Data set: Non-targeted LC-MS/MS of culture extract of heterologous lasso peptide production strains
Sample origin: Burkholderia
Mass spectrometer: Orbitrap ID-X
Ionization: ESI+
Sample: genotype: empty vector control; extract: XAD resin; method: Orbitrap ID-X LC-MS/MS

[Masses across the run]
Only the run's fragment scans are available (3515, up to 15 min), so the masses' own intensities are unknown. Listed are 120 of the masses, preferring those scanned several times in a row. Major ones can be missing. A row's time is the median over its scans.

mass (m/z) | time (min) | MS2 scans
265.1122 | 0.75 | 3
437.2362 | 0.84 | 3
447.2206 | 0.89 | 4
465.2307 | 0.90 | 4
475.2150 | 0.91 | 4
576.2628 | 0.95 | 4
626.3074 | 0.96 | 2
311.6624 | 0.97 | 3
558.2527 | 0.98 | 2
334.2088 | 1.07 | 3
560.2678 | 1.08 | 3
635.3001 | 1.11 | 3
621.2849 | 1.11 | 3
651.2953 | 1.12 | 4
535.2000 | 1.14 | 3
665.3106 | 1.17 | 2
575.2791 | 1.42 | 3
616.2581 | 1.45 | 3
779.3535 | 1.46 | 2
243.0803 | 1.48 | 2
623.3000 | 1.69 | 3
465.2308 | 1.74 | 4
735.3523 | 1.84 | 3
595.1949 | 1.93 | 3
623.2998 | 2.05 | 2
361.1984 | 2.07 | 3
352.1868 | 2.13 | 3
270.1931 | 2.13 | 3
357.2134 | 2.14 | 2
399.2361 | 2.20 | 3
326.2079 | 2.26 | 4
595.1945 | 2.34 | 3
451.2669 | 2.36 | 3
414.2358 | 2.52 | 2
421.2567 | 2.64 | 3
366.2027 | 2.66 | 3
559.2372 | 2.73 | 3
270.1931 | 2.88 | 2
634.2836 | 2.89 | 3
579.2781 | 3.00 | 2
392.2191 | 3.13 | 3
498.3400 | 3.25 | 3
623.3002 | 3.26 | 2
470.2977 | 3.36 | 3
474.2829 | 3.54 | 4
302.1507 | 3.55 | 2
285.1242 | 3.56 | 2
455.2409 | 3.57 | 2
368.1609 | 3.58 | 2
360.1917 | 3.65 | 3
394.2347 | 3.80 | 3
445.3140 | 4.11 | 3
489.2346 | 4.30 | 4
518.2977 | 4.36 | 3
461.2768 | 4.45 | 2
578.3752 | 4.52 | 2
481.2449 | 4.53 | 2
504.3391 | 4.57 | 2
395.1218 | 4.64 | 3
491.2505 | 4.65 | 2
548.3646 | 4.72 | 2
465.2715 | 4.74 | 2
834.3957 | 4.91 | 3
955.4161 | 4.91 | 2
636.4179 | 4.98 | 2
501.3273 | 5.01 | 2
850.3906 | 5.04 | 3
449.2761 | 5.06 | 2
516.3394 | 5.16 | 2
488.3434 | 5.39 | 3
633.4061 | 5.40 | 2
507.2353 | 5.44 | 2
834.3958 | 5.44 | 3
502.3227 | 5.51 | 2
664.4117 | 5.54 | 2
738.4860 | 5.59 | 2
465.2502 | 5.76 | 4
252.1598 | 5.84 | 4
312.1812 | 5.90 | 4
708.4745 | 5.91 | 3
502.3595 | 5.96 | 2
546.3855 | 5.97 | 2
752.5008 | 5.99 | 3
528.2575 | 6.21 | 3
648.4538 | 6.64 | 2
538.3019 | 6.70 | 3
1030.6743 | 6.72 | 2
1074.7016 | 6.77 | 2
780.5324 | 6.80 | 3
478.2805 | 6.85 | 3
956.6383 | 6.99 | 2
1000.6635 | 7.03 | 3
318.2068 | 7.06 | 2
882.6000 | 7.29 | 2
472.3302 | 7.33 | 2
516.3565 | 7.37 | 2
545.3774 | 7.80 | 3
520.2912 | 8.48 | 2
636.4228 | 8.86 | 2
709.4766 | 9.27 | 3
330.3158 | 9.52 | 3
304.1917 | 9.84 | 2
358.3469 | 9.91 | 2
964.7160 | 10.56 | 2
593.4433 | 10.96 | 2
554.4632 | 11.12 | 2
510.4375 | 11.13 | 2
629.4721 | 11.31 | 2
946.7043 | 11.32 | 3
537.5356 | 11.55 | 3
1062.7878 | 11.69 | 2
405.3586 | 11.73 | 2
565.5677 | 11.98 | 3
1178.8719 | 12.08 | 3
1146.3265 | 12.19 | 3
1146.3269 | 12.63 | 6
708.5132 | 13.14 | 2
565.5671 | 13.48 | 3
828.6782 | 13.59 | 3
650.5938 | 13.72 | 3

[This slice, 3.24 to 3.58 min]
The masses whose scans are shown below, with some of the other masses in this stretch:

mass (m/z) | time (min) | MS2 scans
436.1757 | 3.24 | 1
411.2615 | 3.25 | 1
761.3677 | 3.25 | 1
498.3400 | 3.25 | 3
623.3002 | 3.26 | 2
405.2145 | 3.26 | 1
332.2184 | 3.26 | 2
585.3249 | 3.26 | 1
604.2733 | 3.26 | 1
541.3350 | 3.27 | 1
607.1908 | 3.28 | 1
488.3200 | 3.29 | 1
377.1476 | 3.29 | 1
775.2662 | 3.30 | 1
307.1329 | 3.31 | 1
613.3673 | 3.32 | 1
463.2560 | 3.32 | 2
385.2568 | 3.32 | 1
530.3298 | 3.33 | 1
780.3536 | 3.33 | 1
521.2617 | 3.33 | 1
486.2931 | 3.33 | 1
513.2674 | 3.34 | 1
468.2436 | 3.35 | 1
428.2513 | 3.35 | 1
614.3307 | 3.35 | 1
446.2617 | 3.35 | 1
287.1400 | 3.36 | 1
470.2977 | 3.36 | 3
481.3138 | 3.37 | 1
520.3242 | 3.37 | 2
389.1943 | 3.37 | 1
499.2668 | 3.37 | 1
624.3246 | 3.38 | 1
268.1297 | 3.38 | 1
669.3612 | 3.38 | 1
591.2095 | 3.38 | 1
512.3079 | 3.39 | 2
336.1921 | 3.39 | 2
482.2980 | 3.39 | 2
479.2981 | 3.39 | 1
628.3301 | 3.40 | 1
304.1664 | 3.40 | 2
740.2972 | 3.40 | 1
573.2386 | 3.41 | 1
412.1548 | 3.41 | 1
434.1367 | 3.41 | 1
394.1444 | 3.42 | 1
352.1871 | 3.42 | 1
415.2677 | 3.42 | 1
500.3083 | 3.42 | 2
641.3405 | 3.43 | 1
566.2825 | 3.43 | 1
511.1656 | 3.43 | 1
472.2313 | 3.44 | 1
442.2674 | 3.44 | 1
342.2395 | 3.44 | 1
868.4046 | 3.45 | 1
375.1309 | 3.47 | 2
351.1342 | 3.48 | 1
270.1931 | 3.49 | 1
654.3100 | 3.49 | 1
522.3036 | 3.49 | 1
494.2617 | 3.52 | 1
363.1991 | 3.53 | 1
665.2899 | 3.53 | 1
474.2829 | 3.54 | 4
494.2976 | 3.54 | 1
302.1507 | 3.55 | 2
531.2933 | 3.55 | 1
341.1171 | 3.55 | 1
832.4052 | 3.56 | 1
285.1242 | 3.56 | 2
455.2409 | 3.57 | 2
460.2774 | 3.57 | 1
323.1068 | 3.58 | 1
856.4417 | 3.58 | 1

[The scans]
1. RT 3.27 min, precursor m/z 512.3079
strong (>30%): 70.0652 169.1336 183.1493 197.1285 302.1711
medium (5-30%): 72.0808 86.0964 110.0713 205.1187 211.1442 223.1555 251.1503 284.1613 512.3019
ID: Assigned ions: 302.1711 C13H24N3O5+, 169.1336 C9H17N2O+. Tentative composition C24H42N5O7+. (p = 0.57)

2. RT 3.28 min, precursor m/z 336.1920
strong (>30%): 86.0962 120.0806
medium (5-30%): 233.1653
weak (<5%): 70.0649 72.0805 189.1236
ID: Assigned ions: 233.1653 C14H21N2O+, 120.0806 C8H10N+, 86.0962 C5H12N+, 70.0649 C4H8N+. C17H26N3O4+; most likely C17H25N3O4 as [M+H]+. No structure assigned. (p = 0.99).
Possible structures for C17H25N3O4 [M+H]+ (probability):
- Phe-Leu-Gly, CC(C)CC(NC(=O)C(N)Cc1ccccc1)C(=O)NCC(=O)O, p=11%
- Phe-Ile-Gly, CCC(C)C(NC(=O)C(N)Cc1ccccc1)C(=O)NCC(=O)O, p=10%
- other, p=79%

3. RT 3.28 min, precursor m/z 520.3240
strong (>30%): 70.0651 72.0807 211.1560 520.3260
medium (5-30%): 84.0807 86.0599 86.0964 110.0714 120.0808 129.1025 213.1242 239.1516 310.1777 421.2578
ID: Tentative composition C25H42N7O5+. This scan alone may not settle the call. (p = 0.77).
Possible structures for C25H41N7O5 [M+H]+ (probability):
- CC(C)C(NC(=O)C(N)CCCN=C(N)N)C(=O)NC(C(=O)NC(Cc1ccccc1)C(=O)O)C(C)C, p=26%
- CCC(=O)C(Cc1ccccc1)NC(=O)C(CO)NC(=O)C(NC(=O)C(N)CCCN=C(N)N)C(C)C, p=4%
- CC(C)C(N)C(=O)NC(CCCNC(=N)N)C(=O)NC(C(=O)NC(Cc1ccccc1)C(=O)O)C(C)C (in silico), p=4%
- other, p=66%

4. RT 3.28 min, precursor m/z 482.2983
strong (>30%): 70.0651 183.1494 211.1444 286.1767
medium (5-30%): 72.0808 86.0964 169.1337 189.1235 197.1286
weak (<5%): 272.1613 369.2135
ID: Fragment formulas: 286.1767 C13H24N3O4+, 211.1444 C11H19N2O2+, 189.1235 C8H17N2O3+, 183.1494 C10H19N2O+, 169.1337 C9H17N2O+, 70.0651 C4H8N+. C23H40N5O6+; most likely C23H39N5O6 as [M+H]+. No structure assigned. (p = 0.97). Likely class: Polypeptides.
Possible structures for C23H39N5O6 [M+H]+ (probability):
- CC(C)CC(NC(=O)C1CCCN1C(=O)C(NC(=O)C1CCCN1)C(C)C)C(=O)NCC(=O)O (in silico), p=12%
- CCC(C)C(NC(=O)C1CCCN1C(=O)C(NC(=O)C1CCCN1)C(C)C)C(=O)NCC(=O)O (in silico), p=7%
- other, p=81%

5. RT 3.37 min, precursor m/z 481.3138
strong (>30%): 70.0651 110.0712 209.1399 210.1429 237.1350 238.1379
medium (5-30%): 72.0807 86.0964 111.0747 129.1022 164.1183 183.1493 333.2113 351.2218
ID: Tentative composition C23H41N6O5+. This spectrum alone may not be enough to confirm it. (p = 0.58)

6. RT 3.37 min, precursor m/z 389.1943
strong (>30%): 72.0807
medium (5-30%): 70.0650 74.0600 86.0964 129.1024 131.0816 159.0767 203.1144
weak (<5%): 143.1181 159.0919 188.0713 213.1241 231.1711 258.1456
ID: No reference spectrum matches. Ranked ion formulas (unconfirmed): C18H25N6O4+ 0.18. Low-mass fragments fit 159.0767 C6H11N2O3+, 131.0816 C5H11N2O2+, 86.0964 C5H12N+, 72.0807 C4H10N+, 70.0650 C4H8N+.

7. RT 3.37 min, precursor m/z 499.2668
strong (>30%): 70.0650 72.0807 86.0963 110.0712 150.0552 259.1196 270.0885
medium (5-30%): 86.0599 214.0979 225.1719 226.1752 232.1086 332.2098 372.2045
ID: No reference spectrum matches. Ranked ion formulas (unconfirmed): C25H35N6O5+ 0.12. Low-mass fragments fit 110.0712 C5H8N3+, 86.0963 C5H12N+, 86.0599 C4H8NO+, 72.0807 C4H10N+, 70.0650 C4H8N+.

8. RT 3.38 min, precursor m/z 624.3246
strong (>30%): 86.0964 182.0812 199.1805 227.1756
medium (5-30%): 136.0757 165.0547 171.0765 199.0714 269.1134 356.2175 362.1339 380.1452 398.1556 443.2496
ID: Peaks explained: 199.1805 C11H23N2O+, 182.0812 C9H12NO3+, 86.0964 C5H12N+. C29H46N5O10+; most likely C29H45N5O10 as [M+H]+. No structure assigned. (p = 0.80).
Possible structures for C29H45N5O10 [M+H]+ (probability):
- CC(C)CC(N)C(=O)NC(CC(C)C)C(=O)NC(CCC(=O)O)C(=O)NC(Cc1ccc(O)cc1)C(=O)NC(CO)C(=O)O, p=17%
- CCC(C)C(N)C(=O)NC(C(=O)NC(CCC(=O)O)C(=O)NC(CO)C(=O)NC(Cc1ccc(O)cc1)C(=O)O)C(C)CC (in silico), p=8%
- CCC(C)C(NC(=O)C(N)CC(C)C)C(=O)NC(C(=O)NC(CC(=O)O)C(=O)NC(Cc1ccc(O)cc1)C(=O)O)C(C)O (in silico), p=3%
- other, p=72%

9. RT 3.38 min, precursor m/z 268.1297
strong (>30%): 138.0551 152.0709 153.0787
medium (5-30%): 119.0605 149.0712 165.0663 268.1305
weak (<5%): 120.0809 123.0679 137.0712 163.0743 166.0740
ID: Assigned product ions: 165.0663 C8H9N2O2+, 152.0709 C8H10NO2+, 149.0712 C8H9N2O+, 138.0551 C7H8NO2+, 119.0605 C7H7N2+. C12H18N3O4+; most likely C12H17N3O4 as [M+H]+. No structure assigned. (p = 0.73)

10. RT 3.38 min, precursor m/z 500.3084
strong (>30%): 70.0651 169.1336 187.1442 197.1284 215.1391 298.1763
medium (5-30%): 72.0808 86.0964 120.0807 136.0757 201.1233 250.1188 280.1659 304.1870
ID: Fragments: 187.1442 C9H19N2O2+, 169.1336 C9H17N2O+, 70.0651 C4H8N+. Tentative composition C23H42N5O7+. (p = 0.81).
Possible structures for C23H41N5O7 [M+H]+ (probability):
- CC(C)CC(NC(=O)C(C)N)C(=O)N1CCCC1C(=O)NC(C(=O)NC(C(=O)O)C(C)O)C(C)C, p=4%
- CCCC(NC(=O)C1CCCN1C(=O)C(NC(=O)C(C)N)C(C)CC)C(=O)NC(C(=O)O)C(C)O (in silico), p=3%
- CCCC(NC(=O)C1CCCN1C(=O)C(C)NC(=O)C(N)C(C)CC)C(=O)NC(C(=O)O)C(C)O (in silico), p=3%
- other, p=90%

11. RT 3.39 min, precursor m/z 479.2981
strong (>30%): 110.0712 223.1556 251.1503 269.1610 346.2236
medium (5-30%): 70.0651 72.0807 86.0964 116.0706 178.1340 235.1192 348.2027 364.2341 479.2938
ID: Assigned product ions: 346.2236 C18H28N5O2+, 251.1503 C12H19N4O2+, 223.1556 C11H19N4O+, 110.0712 C5H8N3+. C23H39N6O5+; most likely C23H38N6O5 as [M+H]+. No structure assigned. (p = 0.96). Likely class: Polypeptides.
Possible structures for C23H38N6O5 [M+H]+ (probability):
- CC(C)CC(NC(=O)C(N)Cc1cnc[nH]1)C(=O)NC(CC(C)C)C(=O)N1CCCC1C(=O)O (in silico), p=8%
- CC(C)CC(N)C(=O)NC(Cc1cnc[nH]1)C(=O)NC(CC(C)C)C(=O)N1CCCC1C(=O)O (in silico), p=5%
- other, p=87%

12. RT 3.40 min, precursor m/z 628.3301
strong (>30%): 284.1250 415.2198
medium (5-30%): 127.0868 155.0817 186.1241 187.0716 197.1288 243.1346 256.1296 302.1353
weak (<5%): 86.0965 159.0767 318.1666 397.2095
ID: Assigned ions: 415.2198 C18H31N4O7+, 155.0817 C7H11N2O2+. C27H46N7O10+; most likely C27H45N7O10 as [M+H]+. No structure assigned. (p = 0.98).
Possible structures for C27H45N7O10 [M+H]+ (probability):
- CCC(C)C(NC(=O)C(CCC(=O)O)NC(=O)CNC(=O)C1CCCN1C(=O)C(NC(=O)C(N)CC(N)=O)C(C)C)C(=O)O (in silico), p=8%
- CC(C)CC(NC(=O)C(CCC(=O)O)NC(=O)CNC(=O)C1CCCN1C(=O)C(NC(=O)C(N)CC(N)=O)C(C)C)C(=O)O (in silico), p=3%
- other, p=89%

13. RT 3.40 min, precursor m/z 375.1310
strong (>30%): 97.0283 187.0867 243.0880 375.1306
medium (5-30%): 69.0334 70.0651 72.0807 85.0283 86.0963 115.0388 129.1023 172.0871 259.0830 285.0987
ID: Assigned product ions: 285.0987 C14H13N4O3+, 243.0880 C12H11N4O2+, 187.0867 C11H11N2O+, 97.0283 C5H5O2+. C17H19N4O6+; most likely C17H18N4O6 as [M+H]+. No structure assigned. (p = 0.91). Likely class: Pteridines and derivatives.
Possible structures for C17H18N4O6 [M+H]+ (probability):
- Cc1cc2nc3c(=O)[nH]c(=O)nc-3n(CC3OC(O)C(O)C3O)c2cc1C, p=26%
- Cc1cc2nc3c(=O)[nH]c(=O)nc-3n(CC(O)C(=O)C(O)CO)c2cc1C (in silico), p=11%
- Cc1cc2nc3c(=O)[nH]c(=O)nc-3n3c2c(c1C)OC(C(O)C(O)CO)C3, p=4%
- other, p=59%

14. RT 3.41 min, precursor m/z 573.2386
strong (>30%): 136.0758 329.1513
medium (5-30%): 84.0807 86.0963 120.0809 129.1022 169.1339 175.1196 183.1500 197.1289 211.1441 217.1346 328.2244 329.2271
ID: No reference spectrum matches. Ranked ion formulas (unconfirmed): C28H37N4O7S+ 0.09. Low-mass fragments fit 169.1339 C9H17N2O+, 136.0758 C8H10NO+, 129.1022 C6H13N2O+, 120.0809 C8H10N+, 86.0963 C5H12N+.

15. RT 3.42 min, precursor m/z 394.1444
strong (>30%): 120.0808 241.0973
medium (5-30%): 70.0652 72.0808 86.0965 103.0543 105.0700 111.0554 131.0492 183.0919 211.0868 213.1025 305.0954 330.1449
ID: Peaks explained: 330.1449 C17H20N3O4+, 241.0973 C14H13N2O2+, 213.1025 C13H13N2O+, 183.0919 C12H11N2+, 120.0808 C8H10N+, 103.0543 C8H7+. Tentative composition C18H24N3O5S+. (p = 0.56)

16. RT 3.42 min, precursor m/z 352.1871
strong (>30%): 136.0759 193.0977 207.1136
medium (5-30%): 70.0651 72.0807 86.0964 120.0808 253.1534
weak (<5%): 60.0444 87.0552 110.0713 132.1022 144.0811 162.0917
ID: Fragment formulas: 207.1136 C11H15N2O2+, 193.0977 C10H13N2O2+, 136.0759 C8H10NO+, 120.0808 C8H10N+. C17H26N3O5+; most likely C17H25N3O5 as [M+H]+. No structure assigned. (p = 0.98)

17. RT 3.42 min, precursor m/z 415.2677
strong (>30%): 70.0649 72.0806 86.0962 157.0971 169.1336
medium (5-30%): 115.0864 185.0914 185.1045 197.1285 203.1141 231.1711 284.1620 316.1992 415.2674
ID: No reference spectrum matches. Ranked ion formulas (unconfirmed): C18H35N6O5+ 0.09. Low-mass fragments fit 169.1336 C9H17N2O+, 157.0971 C7H13N2O2+, 86.0962 C5H12N+, 72.0806 C4H10N+, 70.0649 C4H8N+.

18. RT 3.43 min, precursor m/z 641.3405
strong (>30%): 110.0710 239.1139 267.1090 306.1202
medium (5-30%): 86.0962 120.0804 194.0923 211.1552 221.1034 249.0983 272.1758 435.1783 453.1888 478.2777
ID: Tentative composition C29H46N8NaO7+. This ion alone may not settle the call. (p = 0.72)

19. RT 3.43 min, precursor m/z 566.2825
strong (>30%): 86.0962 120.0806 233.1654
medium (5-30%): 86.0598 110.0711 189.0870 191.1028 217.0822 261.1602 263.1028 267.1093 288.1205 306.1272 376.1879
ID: Peaks explained: 233.1654 C14H21N2O+, 86.0962 C5H12N+. C26H40N5O9+; most likely C26H39N5O9 as [M+H]+. No structure assigned. (p = 0.78)

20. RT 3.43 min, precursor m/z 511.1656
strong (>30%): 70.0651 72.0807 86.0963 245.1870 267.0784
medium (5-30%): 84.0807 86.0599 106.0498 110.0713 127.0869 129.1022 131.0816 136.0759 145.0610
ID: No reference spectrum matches. Ranked ion formulas (unconfirmed): C25H27N4O6S+ 0.26. Low-mass fragments fit 136.0759 C8H10NO+, 110.0713 C5H8N3+, 86.0963 C5H12N+, 72.0807 C4H10N+, 70.0651 C4H8N+.

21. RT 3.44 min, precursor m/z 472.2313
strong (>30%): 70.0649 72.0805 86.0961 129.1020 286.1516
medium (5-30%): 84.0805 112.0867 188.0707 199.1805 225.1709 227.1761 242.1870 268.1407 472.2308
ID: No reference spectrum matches. No confident formula. Low-mass fragments fit 129.1020 C6H13N2O+, 86.0961 C5H12N+, 84.0805 C5H10N+, 72.0805 C4H10N+, 70.0649 C4H8N+.

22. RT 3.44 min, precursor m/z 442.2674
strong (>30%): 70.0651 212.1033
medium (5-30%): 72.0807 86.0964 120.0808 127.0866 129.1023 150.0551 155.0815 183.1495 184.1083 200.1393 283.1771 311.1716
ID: Assigned ions: 283.1771 C13H23N4O3+, 212.1033 C9H14N3O3+, 155.0815 C7H11N2O2+, 120.0808 C8H10N+, 72.0807 C4H10N+, 70.0651 C4H8N+. C20H36N5O6+; most likely C20H35N5O6 as [M+H]+. No structure assigned. (p = 0.73)

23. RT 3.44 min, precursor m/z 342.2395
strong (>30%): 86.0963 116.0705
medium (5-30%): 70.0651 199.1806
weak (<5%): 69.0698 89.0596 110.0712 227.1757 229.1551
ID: Assigned ions: 199.1806 C11H23N2O+, 116.0705 C5H10NO2+, 86.0963 C5H12N+, 70.0651 C4H8N+, 69.0698 C5H9+. [M+H]+ of C17H31N3O4; a weak lead is Ile-Ile-Pro, CCC(C)C(N)C(=O)NC(C(=O)N1CCCC1C(=O)O)C(C)CC or something close to it. (p = 0.53). Likely class: Carboxylic acids and derivatives.
Possible structures for C17H31N3O4 [M+H]+ (probability):
- Ile-Ile-Pro, CCC(C)C(N)C(=O)NC(C(=O)N1CCCC1C(=O)O)C(C)CC, p=25%
- Ile-Leu-Pro, CCC(C)C(N)C(=O)NC(CC(C)C)C(=O)N1CCCC1C(=O)O, p=8%
- Leu-Ile-Pro, CCC(C)C(NC(=O)C(N)CC(C)C)C(=O)N1CCCC1C(=O)O, p=5%
- Leu-Leu-Pro, CC(C)CC(N)C(=O)NC(CC(C)C)C(=O)N1CCCC1C(=O)O, p=5%
- other, p=57%

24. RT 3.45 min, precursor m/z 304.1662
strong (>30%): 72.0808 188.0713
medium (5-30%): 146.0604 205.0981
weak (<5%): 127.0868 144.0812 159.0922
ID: Diagnostic: 72.0808 valine immonium. [M+H]+ of C16H21N3O3. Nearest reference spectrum Val-trp, CC(C)C(N)C(=O)NC(Cc1c[nH]c2ccccc12)C(=O)O; the fit is partial, so an isomer is as likely. (Carboxylic acids and derivatives)

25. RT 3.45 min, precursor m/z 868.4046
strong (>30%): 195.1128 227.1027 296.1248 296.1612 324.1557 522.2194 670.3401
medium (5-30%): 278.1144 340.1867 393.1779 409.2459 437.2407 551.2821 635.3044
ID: Tentative composition C37H58N9O15+. This scan alone may not settle the call. (p = 0.76)

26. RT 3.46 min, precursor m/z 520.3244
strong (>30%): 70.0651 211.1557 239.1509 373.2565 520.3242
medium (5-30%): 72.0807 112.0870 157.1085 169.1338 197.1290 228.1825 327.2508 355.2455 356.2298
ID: C23H43N7NaO5+; most likely C23H43N7O5 as [M+Na]+. No structure assigned. (p = 0.87) Likely class: Polypeptides. This ion alone may not settle the call.

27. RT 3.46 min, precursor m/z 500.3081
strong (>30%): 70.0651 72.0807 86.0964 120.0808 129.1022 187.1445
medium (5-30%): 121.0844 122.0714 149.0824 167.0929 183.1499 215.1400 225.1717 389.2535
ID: C23H42N5O7+; most likely C23H41N5O7 as [M+H]+. No structure assigned. This scan alone may not settle the call. (p = 0.79)

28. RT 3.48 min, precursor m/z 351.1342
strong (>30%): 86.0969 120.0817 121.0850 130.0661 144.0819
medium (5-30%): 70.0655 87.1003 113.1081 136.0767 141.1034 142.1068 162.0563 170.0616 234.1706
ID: Tentative composition C20H19N2O4+. Possibly formed in the source.

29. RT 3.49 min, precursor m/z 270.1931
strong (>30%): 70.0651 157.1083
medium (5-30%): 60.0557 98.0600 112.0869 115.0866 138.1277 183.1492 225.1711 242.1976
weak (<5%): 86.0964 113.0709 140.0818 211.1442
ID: Assigned product ions: 242.1976 C11H24N5O+, 183.1492 C10H19N2O+, 157.1083 C6H13N4O+, 112.0869 C5H10N3+, 98.0600 C5H8NO+, 70.0651 C4H8N+. The ion is C12H24N5O2+. (p = 0.99) Likely class: Carboxylic acids and derivatives.

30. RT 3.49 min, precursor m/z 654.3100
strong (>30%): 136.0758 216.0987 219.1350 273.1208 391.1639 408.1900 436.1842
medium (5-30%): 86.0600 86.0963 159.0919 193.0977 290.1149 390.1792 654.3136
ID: Fragment formulas: 290.1149 C15H12N7+, 193.0977 C10H13N2O2+, 159.0919 C10H11N2+, 136.0758 C8H10NO+, 86.0963 C5H12N+, 86.0600 C4H8NO+. Tentative composition C28H44N7O11+. (p = 0.53)

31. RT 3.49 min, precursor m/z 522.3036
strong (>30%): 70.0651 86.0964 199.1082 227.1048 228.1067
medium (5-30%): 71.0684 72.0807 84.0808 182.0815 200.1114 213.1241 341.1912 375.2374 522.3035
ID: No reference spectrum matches. No confident formula. Low-mass fragments fit 86.0964 C5H12N+, 84.0808 C5H10N+, 72.0807 C4H10N+, 70.0651 C4H8N+.

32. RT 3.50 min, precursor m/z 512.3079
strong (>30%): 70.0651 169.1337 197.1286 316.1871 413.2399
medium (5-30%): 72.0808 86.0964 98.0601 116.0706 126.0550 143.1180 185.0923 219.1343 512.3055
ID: C24H42N5O7+; most likely C24H41N5O7 as [M+H]+. No structure assigned. This scan alone may not settle the call. (p = 0.87)

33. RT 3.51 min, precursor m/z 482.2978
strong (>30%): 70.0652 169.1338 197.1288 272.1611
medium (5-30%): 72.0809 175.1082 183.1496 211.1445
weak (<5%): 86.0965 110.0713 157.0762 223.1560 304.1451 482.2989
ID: Peaks explained: 272.1611 C12H22N3O4+, 70.0652 C4H8N+. C23H40N5O6+; most likely C23H39N5O6 as [M+H]+. No structure assigned. (p = 0.95) Likely class: Polypeptides.

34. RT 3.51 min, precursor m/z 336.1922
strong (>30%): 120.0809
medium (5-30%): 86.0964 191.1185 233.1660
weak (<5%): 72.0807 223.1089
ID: Assigned ions: 191.1185 C11H15N2O+, 120.0809 C8H10N+, 86.0964 C5H12N+, 72.0807 C4H10N+. C17H26N3O4+; most likely C17H25N3O4 as [M+H]+. No structure assigned. (p = 0.97).
Possible structures for C17H25N3O4 [M+H]+ (probability):
- Phe-Leu-Gly, CC(C)CC(NC(=O)C(N)Cc1ccccc1)C(=O)NCC(=O)O, p=11%
- Phe-Ile-Gly, CCC(C)C(NC(=O)C(N)Cc1ccccc1)C(=O)NCC(=O)O, p=10%
- other, p=79%

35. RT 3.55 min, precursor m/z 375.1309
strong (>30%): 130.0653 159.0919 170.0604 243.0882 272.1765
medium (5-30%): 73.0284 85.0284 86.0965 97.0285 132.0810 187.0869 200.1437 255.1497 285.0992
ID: C17H19N4O6+; most likely C17H18N4O6 as [M+H]+. No structure assigned. (p = 0.97) Likely class: Pteridines and derivatives.

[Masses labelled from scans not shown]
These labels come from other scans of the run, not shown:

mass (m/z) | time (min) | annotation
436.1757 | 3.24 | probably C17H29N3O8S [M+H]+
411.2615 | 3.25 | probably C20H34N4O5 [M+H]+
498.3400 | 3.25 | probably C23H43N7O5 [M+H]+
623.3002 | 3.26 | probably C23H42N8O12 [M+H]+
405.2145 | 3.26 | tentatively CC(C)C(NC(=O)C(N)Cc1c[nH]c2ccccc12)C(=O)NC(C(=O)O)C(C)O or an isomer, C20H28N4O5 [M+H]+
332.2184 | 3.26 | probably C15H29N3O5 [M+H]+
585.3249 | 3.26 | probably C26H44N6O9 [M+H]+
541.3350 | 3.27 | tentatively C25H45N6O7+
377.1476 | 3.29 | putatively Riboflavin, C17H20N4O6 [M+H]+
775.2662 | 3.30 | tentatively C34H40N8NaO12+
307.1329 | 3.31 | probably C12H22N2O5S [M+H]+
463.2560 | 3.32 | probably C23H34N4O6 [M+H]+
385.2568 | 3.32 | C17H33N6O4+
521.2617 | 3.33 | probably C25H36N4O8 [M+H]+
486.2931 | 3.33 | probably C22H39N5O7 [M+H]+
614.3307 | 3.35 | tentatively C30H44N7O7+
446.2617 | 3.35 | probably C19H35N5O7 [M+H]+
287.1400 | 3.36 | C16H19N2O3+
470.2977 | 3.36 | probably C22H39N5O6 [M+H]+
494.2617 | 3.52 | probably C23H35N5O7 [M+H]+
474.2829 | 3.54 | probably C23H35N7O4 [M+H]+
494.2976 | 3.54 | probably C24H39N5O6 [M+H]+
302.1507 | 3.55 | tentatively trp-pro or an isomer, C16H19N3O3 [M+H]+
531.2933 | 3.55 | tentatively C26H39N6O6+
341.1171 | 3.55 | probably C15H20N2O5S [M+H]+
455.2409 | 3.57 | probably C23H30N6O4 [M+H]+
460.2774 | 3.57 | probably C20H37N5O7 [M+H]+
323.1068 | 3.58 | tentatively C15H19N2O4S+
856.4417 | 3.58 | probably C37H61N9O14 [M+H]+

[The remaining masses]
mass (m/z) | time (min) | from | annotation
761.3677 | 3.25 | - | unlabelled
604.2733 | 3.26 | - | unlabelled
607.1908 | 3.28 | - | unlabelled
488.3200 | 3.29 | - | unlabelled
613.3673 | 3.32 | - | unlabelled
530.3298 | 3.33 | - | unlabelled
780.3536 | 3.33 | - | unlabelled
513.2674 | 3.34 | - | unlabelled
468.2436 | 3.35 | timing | probably [M+Na]+ of the molecule that gives 446.2617 (C19H35N5O7)
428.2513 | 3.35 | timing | probably [M+H-H2O]+ of the molecule that gives 446.2617 (C19H35N5O7)
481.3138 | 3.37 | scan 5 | tentatively C23H41N6O5+
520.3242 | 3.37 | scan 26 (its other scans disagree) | probably C23H43N7O5 [M+Na]+
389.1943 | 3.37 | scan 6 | unlabelled
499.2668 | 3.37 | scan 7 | unlabelled
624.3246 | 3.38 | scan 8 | probably C29H45N5O10 [M+H]+
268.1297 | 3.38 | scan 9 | probably C12H17N3O4 [M+H]+
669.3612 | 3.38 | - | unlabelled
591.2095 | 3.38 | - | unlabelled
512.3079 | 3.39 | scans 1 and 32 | probably C24H41N5O7 [M+H]+
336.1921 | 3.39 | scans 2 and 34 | probably C17H25N3O4 [M+H]+
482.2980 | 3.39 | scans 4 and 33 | probably C23H39N5O6 [M+H]+
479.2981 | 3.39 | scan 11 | probably C23H38N6O5 [M+H]+
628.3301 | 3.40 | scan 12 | probably C27H45N7O10 [M+H]+
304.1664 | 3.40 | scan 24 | tentatively Val-trp or an isomer, C16H21N3O3 [M+H]+
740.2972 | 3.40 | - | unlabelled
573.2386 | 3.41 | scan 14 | unlabelled
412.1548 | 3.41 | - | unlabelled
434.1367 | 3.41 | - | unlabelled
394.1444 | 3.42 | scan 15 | tentatively C18H24N3O5S+
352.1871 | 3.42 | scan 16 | probably C17H25N3O5 [M+H]+
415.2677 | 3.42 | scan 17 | unlabelled
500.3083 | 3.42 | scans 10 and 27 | probably C23H41N5O7 [M+H]+
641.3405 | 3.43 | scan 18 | tentatively C29H46N8NaO7+
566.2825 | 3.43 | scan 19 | probably C26H39N5O9 [M+H]+
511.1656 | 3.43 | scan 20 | unlabelled
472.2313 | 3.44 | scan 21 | unlabelled
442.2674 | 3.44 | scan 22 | probably C20H35N5O6 [M+H]+
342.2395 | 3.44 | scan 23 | tentatively Ile-Ile-Pro or an isomer, C17H31N3O4 [M+H]+
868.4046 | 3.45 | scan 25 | tentatively C37H58N9O15+
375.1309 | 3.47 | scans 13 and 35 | probably C17H18N4O6 [M+H]+
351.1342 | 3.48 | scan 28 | tentatively C20H19N2O4+
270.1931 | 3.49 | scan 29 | C12H24N5O2+
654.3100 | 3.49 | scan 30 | tentatively C28H44N7O11+
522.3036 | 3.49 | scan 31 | unlabelled
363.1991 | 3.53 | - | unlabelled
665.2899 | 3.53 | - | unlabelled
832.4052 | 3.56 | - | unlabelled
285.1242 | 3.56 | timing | probably [M+H-NH3]+ of the molecule that gives 302.1507 (tentatively trp-pro or an isomer)

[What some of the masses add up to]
- At 3.35 min, 3 masses probably come from one molecule, C19H35N5O7: 446.2617 [M+H]+, 468.2436 [M+Na]+ and 428.2513 [M+H-H2O]+.
- At 3.55 min, 2 masses probably come from one molecule, tentatively trp-pro or an isomer (C16H19N3O3): 302.1507 [M+H]+ and 285.1242 [M+H-NH3]+.